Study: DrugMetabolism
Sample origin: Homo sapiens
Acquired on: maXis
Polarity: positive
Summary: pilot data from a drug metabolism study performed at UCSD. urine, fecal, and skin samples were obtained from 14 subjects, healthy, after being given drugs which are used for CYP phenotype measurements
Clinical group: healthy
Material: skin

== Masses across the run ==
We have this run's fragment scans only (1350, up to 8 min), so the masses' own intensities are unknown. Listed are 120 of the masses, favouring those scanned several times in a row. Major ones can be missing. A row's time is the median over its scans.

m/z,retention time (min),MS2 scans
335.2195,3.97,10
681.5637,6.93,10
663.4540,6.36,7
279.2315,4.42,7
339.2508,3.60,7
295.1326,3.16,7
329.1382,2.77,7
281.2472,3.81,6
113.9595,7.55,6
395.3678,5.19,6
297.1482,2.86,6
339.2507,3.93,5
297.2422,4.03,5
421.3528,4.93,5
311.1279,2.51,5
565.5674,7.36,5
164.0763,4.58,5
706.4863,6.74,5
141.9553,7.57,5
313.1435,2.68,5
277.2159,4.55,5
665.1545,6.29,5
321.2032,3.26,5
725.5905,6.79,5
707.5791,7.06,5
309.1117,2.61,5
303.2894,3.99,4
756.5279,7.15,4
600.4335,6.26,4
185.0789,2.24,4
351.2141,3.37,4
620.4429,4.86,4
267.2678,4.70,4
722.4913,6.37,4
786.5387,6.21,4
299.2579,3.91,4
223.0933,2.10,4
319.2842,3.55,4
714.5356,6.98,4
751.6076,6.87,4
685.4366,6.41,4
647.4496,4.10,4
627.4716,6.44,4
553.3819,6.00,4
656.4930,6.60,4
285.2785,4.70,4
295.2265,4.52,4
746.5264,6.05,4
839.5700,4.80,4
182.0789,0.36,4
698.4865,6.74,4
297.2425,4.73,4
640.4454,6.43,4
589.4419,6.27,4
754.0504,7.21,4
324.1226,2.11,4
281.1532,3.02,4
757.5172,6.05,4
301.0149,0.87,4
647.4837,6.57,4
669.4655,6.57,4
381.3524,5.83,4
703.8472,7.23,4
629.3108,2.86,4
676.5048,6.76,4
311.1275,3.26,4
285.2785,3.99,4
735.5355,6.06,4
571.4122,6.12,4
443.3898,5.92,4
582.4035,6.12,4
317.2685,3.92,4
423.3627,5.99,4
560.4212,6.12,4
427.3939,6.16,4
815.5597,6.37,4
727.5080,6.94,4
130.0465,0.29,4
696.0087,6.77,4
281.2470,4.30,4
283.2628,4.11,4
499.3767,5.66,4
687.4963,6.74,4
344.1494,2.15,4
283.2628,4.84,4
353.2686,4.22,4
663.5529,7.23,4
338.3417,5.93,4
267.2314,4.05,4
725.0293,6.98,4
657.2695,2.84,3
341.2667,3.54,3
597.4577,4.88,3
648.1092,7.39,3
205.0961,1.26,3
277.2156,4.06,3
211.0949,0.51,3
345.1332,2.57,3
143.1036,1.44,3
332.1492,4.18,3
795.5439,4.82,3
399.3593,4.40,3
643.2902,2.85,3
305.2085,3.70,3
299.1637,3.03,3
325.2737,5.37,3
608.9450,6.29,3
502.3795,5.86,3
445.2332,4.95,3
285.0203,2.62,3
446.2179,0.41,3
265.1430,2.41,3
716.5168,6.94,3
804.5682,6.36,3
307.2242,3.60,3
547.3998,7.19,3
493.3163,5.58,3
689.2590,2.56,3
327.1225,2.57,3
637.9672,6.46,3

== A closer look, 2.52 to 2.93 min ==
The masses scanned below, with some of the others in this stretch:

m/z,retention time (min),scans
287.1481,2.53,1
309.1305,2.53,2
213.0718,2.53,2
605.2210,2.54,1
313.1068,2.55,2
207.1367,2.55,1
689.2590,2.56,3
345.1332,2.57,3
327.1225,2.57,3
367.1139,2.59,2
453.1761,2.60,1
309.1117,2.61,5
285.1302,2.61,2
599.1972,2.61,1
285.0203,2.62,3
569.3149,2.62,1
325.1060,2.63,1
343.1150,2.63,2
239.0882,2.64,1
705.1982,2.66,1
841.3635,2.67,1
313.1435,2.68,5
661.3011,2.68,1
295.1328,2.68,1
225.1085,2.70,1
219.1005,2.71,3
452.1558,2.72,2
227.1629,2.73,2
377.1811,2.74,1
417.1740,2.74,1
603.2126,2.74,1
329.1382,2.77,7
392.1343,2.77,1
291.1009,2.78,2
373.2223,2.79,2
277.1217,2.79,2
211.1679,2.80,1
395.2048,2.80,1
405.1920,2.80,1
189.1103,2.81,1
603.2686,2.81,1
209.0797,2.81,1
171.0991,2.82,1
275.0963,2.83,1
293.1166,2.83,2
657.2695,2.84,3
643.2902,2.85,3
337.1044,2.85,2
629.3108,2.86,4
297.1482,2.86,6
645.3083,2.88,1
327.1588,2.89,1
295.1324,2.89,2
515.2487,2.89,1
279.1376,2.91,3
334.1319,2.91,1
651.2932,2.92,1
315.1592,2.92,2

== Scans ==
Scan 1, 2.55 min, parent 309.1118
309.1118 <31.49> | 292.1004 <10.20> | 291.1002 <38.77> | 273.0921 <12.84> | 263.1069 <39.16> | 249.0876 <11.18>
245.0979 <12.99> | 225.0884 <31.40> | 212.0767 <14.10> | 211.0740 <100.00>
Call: Ion C19H17O4+, likely [M+H]+ of C19H16O4; structure open. Estimated probability 0.84.
Assigned peaks: 211.0740 C14H11O2+ (C5H6O2 lost); 225.0884 C15H13O2+ (C4H4O2 lost); 249.0876 C17H13O2+ (C2H4O2 lost); 263.1069 C18H15O2+ (CH2O2 lost); 273.0921 C19H13O2+ (2 H2O lost); 291.1002 C19H15O3+ (H2O lost); 309.1118 C19H17O4+ (precursor)
Ranked candidates for C19H16O4 [M+H]+: 0.13 O=C1C=Cc2ccc(O)c(c2)-c2cc(ccc2O)CCC(=O)C1 (in silico); 0.04 O=C1C=CC(=O)Cc2ccc(O)c(c2)-c2cc(ccc2O)CC1 (in silico); 0.83 none of these

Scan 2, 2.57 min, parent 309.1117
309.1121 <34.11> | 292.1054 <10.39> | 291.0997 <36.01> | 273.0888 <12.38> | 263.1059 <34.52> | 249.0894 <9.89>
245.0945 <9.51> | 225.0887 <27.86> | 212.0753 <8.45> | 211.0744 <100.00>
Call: Ion C19H17O4+, likely [M+H]+ of C19H16O4; structure open. Estimated probability 0.84.
Assigned peaks: 211.0744 C14H11O2+ (C5H6O2 lost); 225.0887 C15H13O2+ (C4H4O2 lost); 245.0945 C18H13O+ (CH2O2 + H2O lost); 249.0894 C17H13O2+ (C2H4O2 lost); 263.1059 C18H15O2+ (CH2O2 lost); 273.0888 C19H13O2+ (2 H2O lost); 291.0997 C19H15O3+ (H2O lost); 309.1121 C19H17O4+ (precursor)
Ranked candidates for C19H16O4 [M+H]+: 0.13 O=C1C=Cc2ccc(O)c(c2)-c2cc(ccc2O)CCC(=O)C1 (in silico); 0.04 O=C1C=CC(=O)Cc2ccc(O)c(c2)-c2cc(ccc2O)CC1 (in silico); 0.83 none of these

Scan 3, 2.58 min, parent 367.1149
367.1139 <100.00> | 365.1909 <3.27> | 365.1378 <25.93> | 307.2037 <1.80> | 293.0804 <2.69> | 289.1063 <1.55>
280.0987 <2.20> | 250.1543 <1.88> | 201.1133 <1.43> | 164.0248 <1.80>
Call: Ion formula probably C19H20NaO6+. This ion alone may not settle the call.

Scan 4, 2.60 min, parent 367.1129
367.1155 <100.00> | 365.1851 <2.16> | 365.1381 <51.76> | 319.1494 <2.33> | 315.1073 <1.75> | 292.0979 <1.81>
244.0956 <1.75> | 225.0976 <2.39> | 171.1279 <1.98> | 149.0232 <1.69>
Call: Ion formula probably C19H20NaO6+. This ion alone may not settle the call.

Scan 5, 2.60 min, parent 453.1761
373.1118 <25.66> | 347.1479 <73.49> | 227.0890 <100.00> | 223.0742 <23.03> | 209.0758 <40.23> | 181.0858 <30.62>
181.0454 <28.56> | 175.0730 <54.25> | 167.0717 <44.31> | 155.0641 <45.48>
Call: Possibly a dimer of the ion at 227.0890. Tentative formulas, best first: C23H25N4O6+, score 0.55. Top candidate: [M+H]+ of C23H24N4O6. Under C23H25N4O6+: assigned ions: 373.1118 C17H17N4O6+, 223.0742 C15H11O2+, 209.0758 C6H13N2O6+, 181.0858 C10H13O3+, 181.0454 C4H9N2O6+, 155.0641 C3H11N2O5+.

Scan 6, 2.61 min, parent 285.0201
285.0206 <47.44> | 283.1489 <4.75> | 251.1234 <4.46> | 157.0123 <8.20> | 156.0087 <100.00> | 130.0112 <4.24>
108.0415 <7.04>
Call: [M+H]+ of C10H9ClN4O2S, probably Sulfachloropyridazine, Nc1ccc(S(=O)(=O)Nc2ccc(Cl)nn2)cc1. Estimated probability 0.89. Class: Benzene and substituted derivatives.
Ranked candidates for C10H9ClN4O2S [M+H]+: 0.89 Sulfachloropyridazine, Nc1ccc(S(=O)(=O)Nc2ccc(Cl)nn2)cc1; 0.04 Sulfaclozine, Nc1ccc(S(=O)(=O)Nc2cncc(Cl)n2)cc1; 0.07 none of these

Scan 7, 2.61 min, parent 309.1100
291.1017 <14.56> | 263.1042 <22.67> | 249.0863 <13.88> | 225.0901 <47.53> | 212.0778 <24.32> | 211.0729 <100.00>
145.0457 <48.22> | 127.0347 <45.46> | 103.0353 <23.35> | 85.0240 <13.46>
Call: Ion formula probably C19H17O4+. A better scan would help confirm this. Estimated probability 0.77.
Assigned peaks: 211.0729 C14H11O2+ (C5H6O2 lost); 225.0901 C15H13O2+ (C4H4O2 lost); 263.1042 C18H15O2+ (CH2O2 lost); 291.1017 C19H15O3+ (H2O lost)

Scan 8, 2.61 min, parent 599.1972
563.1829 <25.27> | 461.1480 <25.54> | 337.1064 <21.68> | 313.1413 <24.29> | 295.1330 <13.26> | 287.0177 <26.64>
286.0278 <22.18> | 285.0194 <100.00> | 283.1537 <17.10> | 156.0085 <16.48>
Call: Tentatively Phloretin + C-Hex, C-Hex, O=C(CCc1ccc(O)cc1)c1c(O)c(C2OC(CO)C(O)C(O)C2O)c(O)c(C2OC(CO)C(O)C(O)C2O)c1O or a related isomer (C27H34O15, [M+H]+). Estimated probability 0.58.
Assigned peaks: 283.1537 C15H23O5+; 295.1330 C19H19O3+; 313.1413 C19H21O4+; 461.1480 C16H29O15+
Ranked candidates for C27H34O15 [M+H]+: 0.43 Phloretin + C-Hex, C-Hex, O=C(CCc1ccc(O)cc1)c1c(O)c(C2OC(CO)C(O)C(O)C2O)c(O)c(C2OC(CO)C(O)C(O)C2O)c1O; 0.15 O=C(CCc1cc(C2OC(CO)C(O)C(O)C2O)c(O)c(C2OC(CO)C(O)C(O)C2O)c1)c1c(O)cc(O)cc1O; 0.08 O=C(CCc1ccc(O)c(C2OC(CO)C(O)C(O)C2O)c1C1OC(CO)C(O)C(O)C1O)c1c(O)cc(O)cc1O; 0.34 none of these

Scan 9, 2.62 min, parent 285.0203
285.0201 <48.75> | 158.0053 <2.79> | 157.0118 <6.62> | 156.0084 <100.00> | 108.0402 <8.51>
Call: [M+H]+ of C10H9ClN4O2S, probably Sulfachloropyridazine, Nc1ccc(S(=O)(=O)Nc2ccc(Cl)nn2)cc1. Estimated probability 0.90. Class: Benzene and substituted derivatives.
Ranked candidates for C10H9ClN4O2S [M+H]+: 0.90 Sulfachloropyridazine, Nc1ccc(S(=O)(=O)Nc2ccc(Cl)nn2)cc1; 0.04 Sulfaclozine, Nc1ccc(S(=O)(=O)Nc2cncc(Cl)n2)cc1; 0.06 none of these

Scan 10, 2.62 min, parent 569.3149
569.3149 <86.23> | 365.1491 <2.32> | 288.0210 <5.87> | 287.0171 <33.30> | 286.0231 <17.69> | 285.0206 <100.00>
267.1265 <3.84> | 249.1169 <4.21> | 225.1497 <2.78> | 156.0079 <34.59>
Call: [M+Na]+ of C24H50O13, probably dodecaethylene glycol, OCCOCCOCCOCCOCCOCCOCCOCCOCCOCCOCCOCCO. This ion alone may not settle the call. Estimated probability 0.78.

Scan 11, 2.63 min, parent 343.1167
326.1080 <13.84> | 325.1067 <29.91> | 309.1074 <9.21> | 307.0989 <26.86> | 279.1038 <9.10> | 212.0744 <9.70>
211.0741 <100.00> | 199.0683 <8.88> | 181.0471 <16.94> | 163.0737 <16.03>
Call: Ion formula probably C19H19O6+. Estimated probability 0.60.
Assigned peaks: 163.0737 C10H11O2+; 181.0471 C9H9O4+; 211.0741 C14H11O2+; 325.1067 C19H17O5+ (H2O lost)

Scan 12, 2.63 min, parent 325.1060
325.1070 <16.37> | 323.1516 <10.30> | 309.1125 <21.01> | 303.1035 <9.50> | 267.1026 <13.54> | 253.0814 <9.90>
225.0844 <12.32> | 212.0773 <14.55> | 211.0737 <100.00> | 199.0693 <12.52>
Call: Ion formula probably C19H17O5+. Estimated probability 0.68.
Assigned peaks: 211.0737 C14H11O2+; 267.1026 C17H15O3+ (C2H2O2 lost); 325.1070 C19H17O5+ (precursor)

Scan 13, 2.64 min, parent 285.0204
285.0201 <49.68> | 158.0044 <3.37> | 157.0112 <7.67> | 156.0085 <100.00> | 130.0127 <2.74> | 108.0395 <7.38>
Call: [M+H]+ of C10H9ClN4O2S, probably Sulfachloropyridazine, Nc1ccc(S(=O)(=O)Nc2ccc(Cl)nn2)cc1. Estimated probability 0.90. Class: Benzene and substituted derivatives.
Ranked candidates for C10H9ClN4O2S [M+H]+: 0.90 Sulfachloropyridazine, Nc1ccc(S(=O)(=O)Nc2ccc(Cl)nn2)cc1; 0.04 Sulfaclozine, Nc1ccc(S(=O)(=O)Nc2cncc(Cl)n2)cc1; 0.06 none of these

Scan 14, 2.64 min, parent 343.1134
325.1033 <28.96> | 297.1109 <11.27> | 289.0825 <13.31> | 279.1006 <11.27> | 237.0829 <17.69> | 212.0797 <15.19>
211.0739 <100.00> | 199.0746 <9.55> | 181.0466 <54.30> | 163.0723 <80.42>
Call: Neutral losses: H2O to 325.1033, 3 H2O to 289.0825.

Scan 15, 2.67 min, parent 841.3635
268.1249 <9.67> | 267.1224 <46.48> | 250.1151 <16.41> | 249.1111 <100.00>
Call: The ion is C44H57O16+. Estimated probability 0.94.
Assigned peaks: 249.1111 C14H17O4+; 267.1224 C14H19O5+

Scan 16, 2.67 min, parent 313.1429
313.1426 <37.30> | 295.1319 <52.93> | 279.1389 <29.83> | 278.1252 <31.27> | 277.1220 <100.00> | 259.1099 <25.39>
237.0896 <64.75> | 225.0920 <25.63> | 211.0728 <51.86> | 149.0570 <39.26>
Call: Ion formula probably C19H21O4+. A better scan would help confirm this. Estimated probability 0.86.
Assigned peaks: 211.0728 C14H11O2+; 225.0920 C15H13O2+ (C4H8O2 lost); 237.0896 C16H13O2+ (C3H8O2 lost); 259.1099 C19H15O+ (3 H2O lost); 277.1220 C19H17O2+ (2 H2O lost); 295.1319 C19H19O3+ (H2O lost); 313.1426 C19H21O4+ (precursor)

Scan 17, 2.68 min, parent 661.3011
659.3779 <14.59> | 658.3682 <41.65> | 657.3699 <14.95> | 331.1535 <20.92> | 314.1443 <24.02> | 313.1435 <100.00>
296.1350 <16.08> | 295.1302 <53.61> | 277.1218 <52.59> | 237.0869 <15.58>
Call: The ion is C38H45O10+. Estimated probability 0.98.
Assigned peaks: 277.1218 C19H17O2+; 295.1302 C19H19O3+; 313.1435 C19H21O4+; 331.1535 C19H23O5+

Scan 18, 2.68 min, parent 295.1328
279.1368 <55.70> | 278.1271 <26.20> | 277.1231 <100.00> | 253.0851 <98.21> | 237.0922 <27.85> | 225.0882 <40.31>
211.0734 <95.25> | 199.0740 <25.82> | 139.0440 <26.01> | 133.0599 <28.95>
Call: Ion formula probably C19H19O3+. Estimated probability 0.68.
Assigned peaks: 199.0740 C13H11O2+ (C6H8O lost); 211.0734 C14H11O2+ (C5H8O lost); 225.0882 C15H13O2+ (C4H6O lost); 237.0922 C16H13O2+ (C3H6O lost); 253.0851 C16H13O3+ (C3H6 lost); 277.1231 C19H17O2+ (H2O lost)

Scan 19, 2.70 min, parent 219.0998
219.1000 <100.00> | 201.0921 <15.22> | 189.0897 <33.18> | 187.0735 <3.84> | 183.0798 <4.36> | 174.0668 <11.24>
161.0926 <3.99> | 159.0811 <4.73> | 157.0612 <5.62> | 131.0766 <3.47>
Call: Ion C13H15O3+, likely [M+H]+ of C13H14O3; structure open. A better scan would help confirm this. Estimated probability 0.71.
Assigned peaks: 159.0811 C11H11O+ (C2H4O2 lost); 183.0798 C13H11O+ (2 H2O lost); 187.0735 C12H11O2+ (CH4O lost); 189.0897 C12H13O2+ (CH2O lost); 201.0921 C13H13O2+ (H2O lost); 219.1000 C13H15O3+ (precursor)
Ranked candidates for C13H16O4 [M+H-H2O]+: 0.12 CC(=O)c1ccc2c(c1)C(O)C(C(C)(C)O)O2; 0.88 none of these

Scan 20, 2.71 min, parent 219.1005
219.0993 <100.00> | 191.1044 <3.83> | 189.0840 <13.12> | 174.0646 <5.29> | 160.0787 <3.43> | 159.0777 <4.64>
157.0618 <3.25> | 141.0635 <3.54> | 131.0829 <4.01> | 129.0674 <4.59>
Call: The ion is C13H15O3+. A better scan would help confirm this.

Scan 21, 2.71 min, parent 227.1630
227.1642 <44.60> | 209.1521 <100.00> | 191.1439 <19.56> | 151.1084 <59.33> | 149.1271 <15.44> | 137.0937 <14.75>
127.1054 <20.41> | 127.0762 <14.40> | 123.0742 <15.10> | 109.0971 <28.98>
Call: Ion C13H23O3+, likely [M+H]+ of C13H22O3; structure open.

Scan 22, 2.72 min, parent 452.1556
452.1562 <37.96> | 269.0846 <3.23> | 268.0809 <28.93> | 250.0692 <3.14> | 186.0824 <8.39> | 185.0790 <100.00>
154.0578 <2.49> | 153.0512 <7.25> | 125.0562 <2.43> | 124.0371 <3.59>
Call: Ion C21H26NO10+, likely [M+H]+ of C21H25NO10; structure open. Estimated probability 0.90.
Assigned peaks: 185.0790 C9H13O4+; 268.0809 C12H14NO6+; 452.1562 C21H26NO10+ (precursor)
Ranked candidates for C21H25NO10 [M+H]+: 0.22 COc1cc(OC2OC(COC(=O)c3cccnc3)C(O)C(O)C2O)cc(OC)c1OC (in silico); 0.78 none of these

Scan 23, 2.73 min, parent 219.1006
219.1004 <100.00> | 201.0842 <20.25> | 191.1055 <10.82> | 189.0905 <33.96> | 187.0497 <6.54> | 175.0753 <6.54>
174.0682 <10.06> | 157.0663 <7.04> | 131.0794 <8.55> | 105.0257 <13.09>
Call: The ion is C13H15O3+. A better scan would help confirm this.

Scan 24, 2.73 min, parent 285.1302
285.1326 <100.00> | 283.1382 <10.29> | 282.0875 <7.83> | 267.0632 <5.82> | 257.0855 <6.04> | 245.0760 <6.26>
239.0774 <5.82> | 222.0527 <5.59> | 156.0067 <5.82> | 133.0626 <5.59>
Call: The ion is C12H22NaO6+. This ion alone may not settle the call.

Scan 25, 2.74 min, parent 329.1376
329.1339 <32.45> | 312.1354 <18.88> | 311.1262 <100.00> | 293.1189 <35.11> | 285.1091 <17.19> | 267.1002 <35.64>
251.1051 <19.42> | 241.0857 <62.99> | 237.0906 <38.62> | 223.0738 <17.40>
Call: Ion C19H21O5+, likely [M+H]+ of C19H20O5; structure open. Estimated probability 0.89.
Assigned peaks: 223.0738 C15H11O2+; 237.0906 C16H13O2+ (C3H8O3 lost); 241.0857 C15H13O3+ (C4H8O2 lost); 251.1051 C17H15O2+ (C2H6O3 lost); 267.1002 C17H15O3+ (C2H6O2 lost); 285.1091 C17H17O4+ (C2H4O lost); 293.1189 C19H17O3+ (2 H2O lost); 311.1262 C19H19O4+ (H2O lost); 329.1339 C19H21O5+ (precursor)

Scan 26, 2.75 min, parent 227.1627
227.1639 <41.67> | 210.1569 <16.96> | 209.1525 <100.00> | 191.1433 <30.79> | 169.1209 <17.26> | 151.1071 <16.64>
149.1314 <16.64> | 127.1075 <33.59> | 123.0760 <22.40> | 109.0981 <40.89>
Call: Ion C13H23O3+, likely [M+H]+ of C13H22O3; structure open.

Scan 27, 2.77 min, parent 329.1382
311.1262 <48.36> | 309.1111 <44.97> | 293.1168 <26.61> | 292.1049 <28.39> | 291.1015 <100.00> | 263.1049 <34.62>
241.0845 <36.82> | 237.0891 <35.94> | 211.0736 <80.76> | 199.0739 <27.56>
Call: The ion is C19H21O5+. Estimated probability 1.00.
Assigned peaks: 199.0739 C13H11O2+; 211.0736 C14H11O2+; 237.0891 C16H13O2+ (C3H8O3 lost); 241.0845 C15H13O3+ (C4H8O2 lost); 263.1049 C18H15O2+; 293.1168 C19H17O3+ (2 H2O lost); 311.1262 C19H19O4+ (H2O lost)

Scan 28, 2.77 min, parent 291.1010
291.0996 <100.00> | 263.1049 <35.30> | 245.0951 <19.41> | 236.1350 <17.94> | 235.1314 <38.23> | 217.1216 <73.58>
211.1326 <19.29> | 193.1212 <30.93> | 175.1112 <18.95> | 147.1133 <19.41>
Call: The ion is C19H15O3+. A better scan would help confirm this. Some main peaks are unassigned, so the spectrum may be mixed.

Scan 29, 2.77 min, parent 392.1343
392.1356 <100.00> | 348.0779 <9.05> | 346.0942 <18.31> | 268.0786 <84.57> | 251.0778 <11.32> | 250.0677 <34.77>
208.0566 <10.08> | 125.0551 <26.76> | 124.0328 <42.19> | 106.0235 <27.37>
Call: Ion formula probably C19H22NO8+. This ion alone may not settle the call. Estimated probability 0.68.
Assigned peaks: 268.0786 C12H14NO6+; 346.0942 C17H16NO7+ (C2H6O lost); 392.1356 C19H22NO8+ (precursor)

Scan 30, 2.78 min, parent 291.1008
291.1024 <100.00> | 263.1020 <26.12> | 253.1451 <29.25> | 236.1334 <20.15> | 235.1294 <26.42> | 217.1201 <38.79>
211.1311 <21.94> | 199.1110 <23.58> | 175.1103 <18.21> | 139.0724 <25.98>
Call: Ion formula probably C19H15O3+. A better scan would help confirm this. Some main peaks are unassigned, so the spectrum may be mixed.

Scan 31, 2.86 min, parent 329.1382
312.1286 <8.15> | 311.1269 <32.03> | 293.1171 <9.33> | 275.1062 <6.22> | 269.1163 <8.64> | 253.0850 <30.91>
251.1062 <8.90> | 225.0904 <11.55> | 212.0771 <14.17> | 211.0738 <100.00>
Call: Tentatively O=C1CCc2ccc(O)c(c2)-c2cc(ccc2O)CC(O)C(O)C1 or a related isomer (C19H20O5, [M+H]+). Estimated probability 0.51.
Assigned peaks: 211.0738 C14H11O2+; 225.0904 C15H13O2+; 251.1062 C17H15O2+ (C2H6O3 lost); 253.0850 C16H13O3+ (C3H8O2 lost); 269.1163 C17H17O3+ (C2H4O2 lost); 275.1062 C19H15O2+ (3 H2O lost); 293.1171 C19H17O3+ (2 H2O lost); 311.1269 C19H19O4+ (H2O lost)
Ranked candidates for C19H20O5 [M+H]+: 0.34 O=C1CCc2ccc(O)c(c2)-c2cc(ccc2O)CC(O)C(O)C1; 0.05 Casuarinondiol, O=C1CCC(O)Cc2ccc(O)c(c2)-c2cc(ccc2O)CC1O; 0.61 none of these

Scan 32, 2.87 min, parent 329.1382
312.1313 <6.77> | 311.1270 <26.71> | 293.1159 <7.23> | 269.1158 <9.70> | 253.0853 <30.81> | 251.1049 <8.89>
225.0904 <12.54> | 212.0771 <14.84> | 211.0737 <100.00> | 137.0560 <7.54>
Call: Tentatively O=C1CCc2ccc(O)c(c2)-c2cc(ccc2O)CC(O)C(O)C1 or a related isomer (C19H20O5, [M+H]+). Estimated probability 0.50.
Assigned peaks: 211.0737 C14H11O2+; 225.0904 C15H13O2+; 251.1049 C17H15O2+ (C2H6O3 lost); 253.0853 C16H13O3+ (C3H8O2 lost); 269.1158 C17H17O3+ (C2H4O2 lost); 293.1159 C19H17O3+ (2 H2O lost); 311.1270 C19H19O4+ (H2O lost)
Ranked candidates for C19H20O5 [M+H]+: 0.34 O=C1CCc2ccc(O)c(c2)-c2cc(ccc2O)CC(O)C(O)C1; 0.05 Casuarinondiol, O=C1CCC(O)Cc2ccc(O)c(c2)-c2cc(ccc2O)CC1O; 0.61 none of these

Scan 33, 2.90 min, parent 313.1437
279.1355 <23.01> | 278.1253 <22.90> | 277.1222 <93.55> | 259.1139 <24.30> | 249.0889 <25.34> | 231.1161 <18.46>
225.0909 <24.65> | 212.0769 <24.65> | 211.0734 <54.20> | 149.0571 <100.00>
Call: The ion is C19H21O4+. Estimated probability 1.00.
Assigned peaks: 211.0734 C14H11O2+; 225.0909 C15H13O2+ (C4H8O2 lost); 231.1161 C18H15+; 249.0889 C17H13O2+; 277.1222 C19H17O2+ (2 H2O lost)

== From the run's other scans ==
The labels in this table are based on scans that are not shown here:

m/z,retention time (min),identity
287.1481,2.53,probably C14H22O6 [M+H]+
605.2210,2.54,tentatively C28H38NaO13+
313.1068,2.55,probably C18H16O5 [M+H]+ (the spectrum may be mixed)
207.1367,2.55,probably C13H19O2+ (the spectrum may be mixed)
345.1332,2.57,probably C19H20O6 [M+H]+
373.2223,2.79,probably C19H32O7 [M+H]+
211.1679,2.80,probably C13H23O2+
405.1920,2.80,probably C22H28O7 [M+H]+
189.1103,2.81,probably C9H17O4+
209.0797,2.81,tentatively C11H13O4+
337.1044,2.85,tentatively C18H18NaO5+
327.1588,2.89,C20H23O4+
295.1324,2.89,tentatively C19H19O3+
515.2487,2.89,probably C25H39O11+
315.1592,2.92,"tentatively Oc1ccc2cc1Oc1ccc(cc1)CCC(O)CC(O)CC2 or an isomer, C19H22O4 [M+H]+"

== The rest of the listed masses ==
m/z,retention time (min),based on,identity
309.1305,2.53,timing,probably [M+Na]+ of the molecule that gives 287.1481 (C14H22O6)
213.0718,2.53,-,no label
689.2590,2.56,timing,probably [2M+H]+ of the molecule that gives 345.1332 (C19H20O6)
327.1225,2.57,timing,probably [M+H-H2O]+ of the molecule that gives 345.1332 (C19H20O6)
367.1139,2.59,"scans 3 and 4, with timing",probably [M+Na]+ of the molecule that gives 345.1332 (C19H20O6)
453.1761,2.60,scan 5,no label
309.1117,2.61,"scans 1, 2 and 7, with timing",probably [M+H-2H2O]+ of the molecule that gives 345.1332 (C19H20O6)
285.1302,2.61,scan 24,probably C12H22NaO6+
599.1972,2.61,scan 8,"tentatively Phloretin + C-Hex, C-Hex or an isomer, C27H34O15 [M+H]+"
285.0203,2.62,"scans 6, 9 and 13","likely Sulfachloropyridazine, C10H9ClN4O2S [M+H]+, often an added standard"
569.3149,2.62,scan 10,"likely dodecaethylene glycol, C24H50O13 [M+Na]+, usually a lab contaminant"
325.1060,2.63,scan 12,tentatively C19H17O5+
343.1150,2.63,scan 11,tentatively C19H19O6+
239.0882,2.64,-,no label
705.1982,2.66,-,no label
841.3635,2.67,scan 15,C44H57O16+
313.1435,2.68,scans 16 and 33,tentatively C19H21O4+
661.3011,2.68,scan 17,C38H45O10+
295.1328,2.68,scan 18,tentatively C19H19O3+
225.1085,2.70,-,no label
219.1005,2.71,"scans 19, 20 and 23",probably C13H14O3 [M+H]+
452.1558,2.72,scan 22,probably C21H25NO10 [M+H]+
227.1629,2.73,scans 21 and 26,probably C13H22O3 [M+H]+
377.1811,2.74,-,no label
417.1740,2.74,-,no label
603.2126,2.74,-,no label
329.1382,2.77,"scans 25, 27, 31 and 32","tentatively O=C1CCc2ccc(O)c(c2)-c2cc(ccc2O)CC(O)C(O)C1 or an isomer, C19H20O5 [M+H]+"
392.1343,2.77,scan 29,tentatively C19H22NO8+
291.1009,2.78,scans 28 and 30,probably C19H15O3+ (the spectrum may be mixed)
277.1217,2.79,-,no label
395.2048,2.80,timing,probably [M+Na]+ of the molecule that gives 373.2223 (C19H32O7)
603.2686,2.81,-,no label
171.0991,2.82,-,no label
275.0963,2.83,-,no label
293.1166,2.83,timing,probably [M+H-2H2O]+ of the molecule that gives 329.1382 (tentatively O=C1CCc2ccc(O)c(c2)-c2cc(ccc2O)CC(O)C(O)C1 or an isomer)
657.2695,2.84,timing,probably [2M+H]+ of the molecule that gives 329.1382 (tentatively O=C1CCc2ccc(O)c(c2)-c2cc(ccc2O)CC(O)C(O)C1 or an isomer)
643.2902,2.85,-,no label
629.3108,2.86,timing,probably [2M+H]+ of the molecule that gives 315.1592 (tentatively Oc1ccc2cc1Oc1ccc(cc1)CCC(O)CC(O)CC2 or an isomer)
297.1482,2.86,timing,probably [M+H-H2O]+ of the molecule that gives 315.1592 (tentatively Oc1ccc2cc1Oc1ccc(cc1)CCC(O)CC(O)CC2 or an isomer)
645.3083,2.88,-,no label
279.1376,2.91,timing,probably [M+H-2H2O]+ of the molecule that gives 315.1592 (tentatively Oc1ccc2cc1Oc1ccc(cc1)CCC(O)CC(O)CC2 or an isomer)
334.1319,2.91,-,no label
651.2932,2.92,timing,probably [2M+Na]+ of the molecule that gives 315.1592 (tentatively Oc1ccc2cc1Oc1ccc(cc1)CCC(O)CC(O)CC2 or an isomer)

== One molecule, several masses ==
- At 2.53 min, 2 masses probably come from one molecule, C14H22O6: 287.1481 [M+H]+ and 309.1305 [M+Na]+.
- At 2.57 min, 5 masses probably come from one molecule, C19H20O6: 345.1332 [M+H]+, 367.1139 [M+Na]+, 327.1225 [M+H-H2O]+, 309.1117 [M+H-2H2O]+ and 689.2590 [2M+H]+.
- At 2.77 min, 3 masses probably come from one molecule, tentatively O=C1CCc2ccc(O)c(c2)-c2cc(ccc2O)CC(O)C(O)C1 or an isomer (C19H20O5): 329.1382 [M+H]+, 293.1166 [M+H-2H2O]+ and 657.2695 [2M+H]+.
- At 2.79 min, 2 masses probably come from one molecule, C19H32O7: 373.2223 [M+H]+ and 395.2048 [M+Na]+.
- At 2.92 min, 5 masses probably come from one molecule, tentatively Oc1ccc2cc1Oc1ccc(cc1)CCC(O)CC(O)CC2 or an isomer (C19H22O4): 315.1592 [M+H]+, 297.1482 [M+H-H2O]+, 279.1376 [M+H-2H2O]+, 629.3108 [2M+H]+ and 651.2932 [2M+Na]+.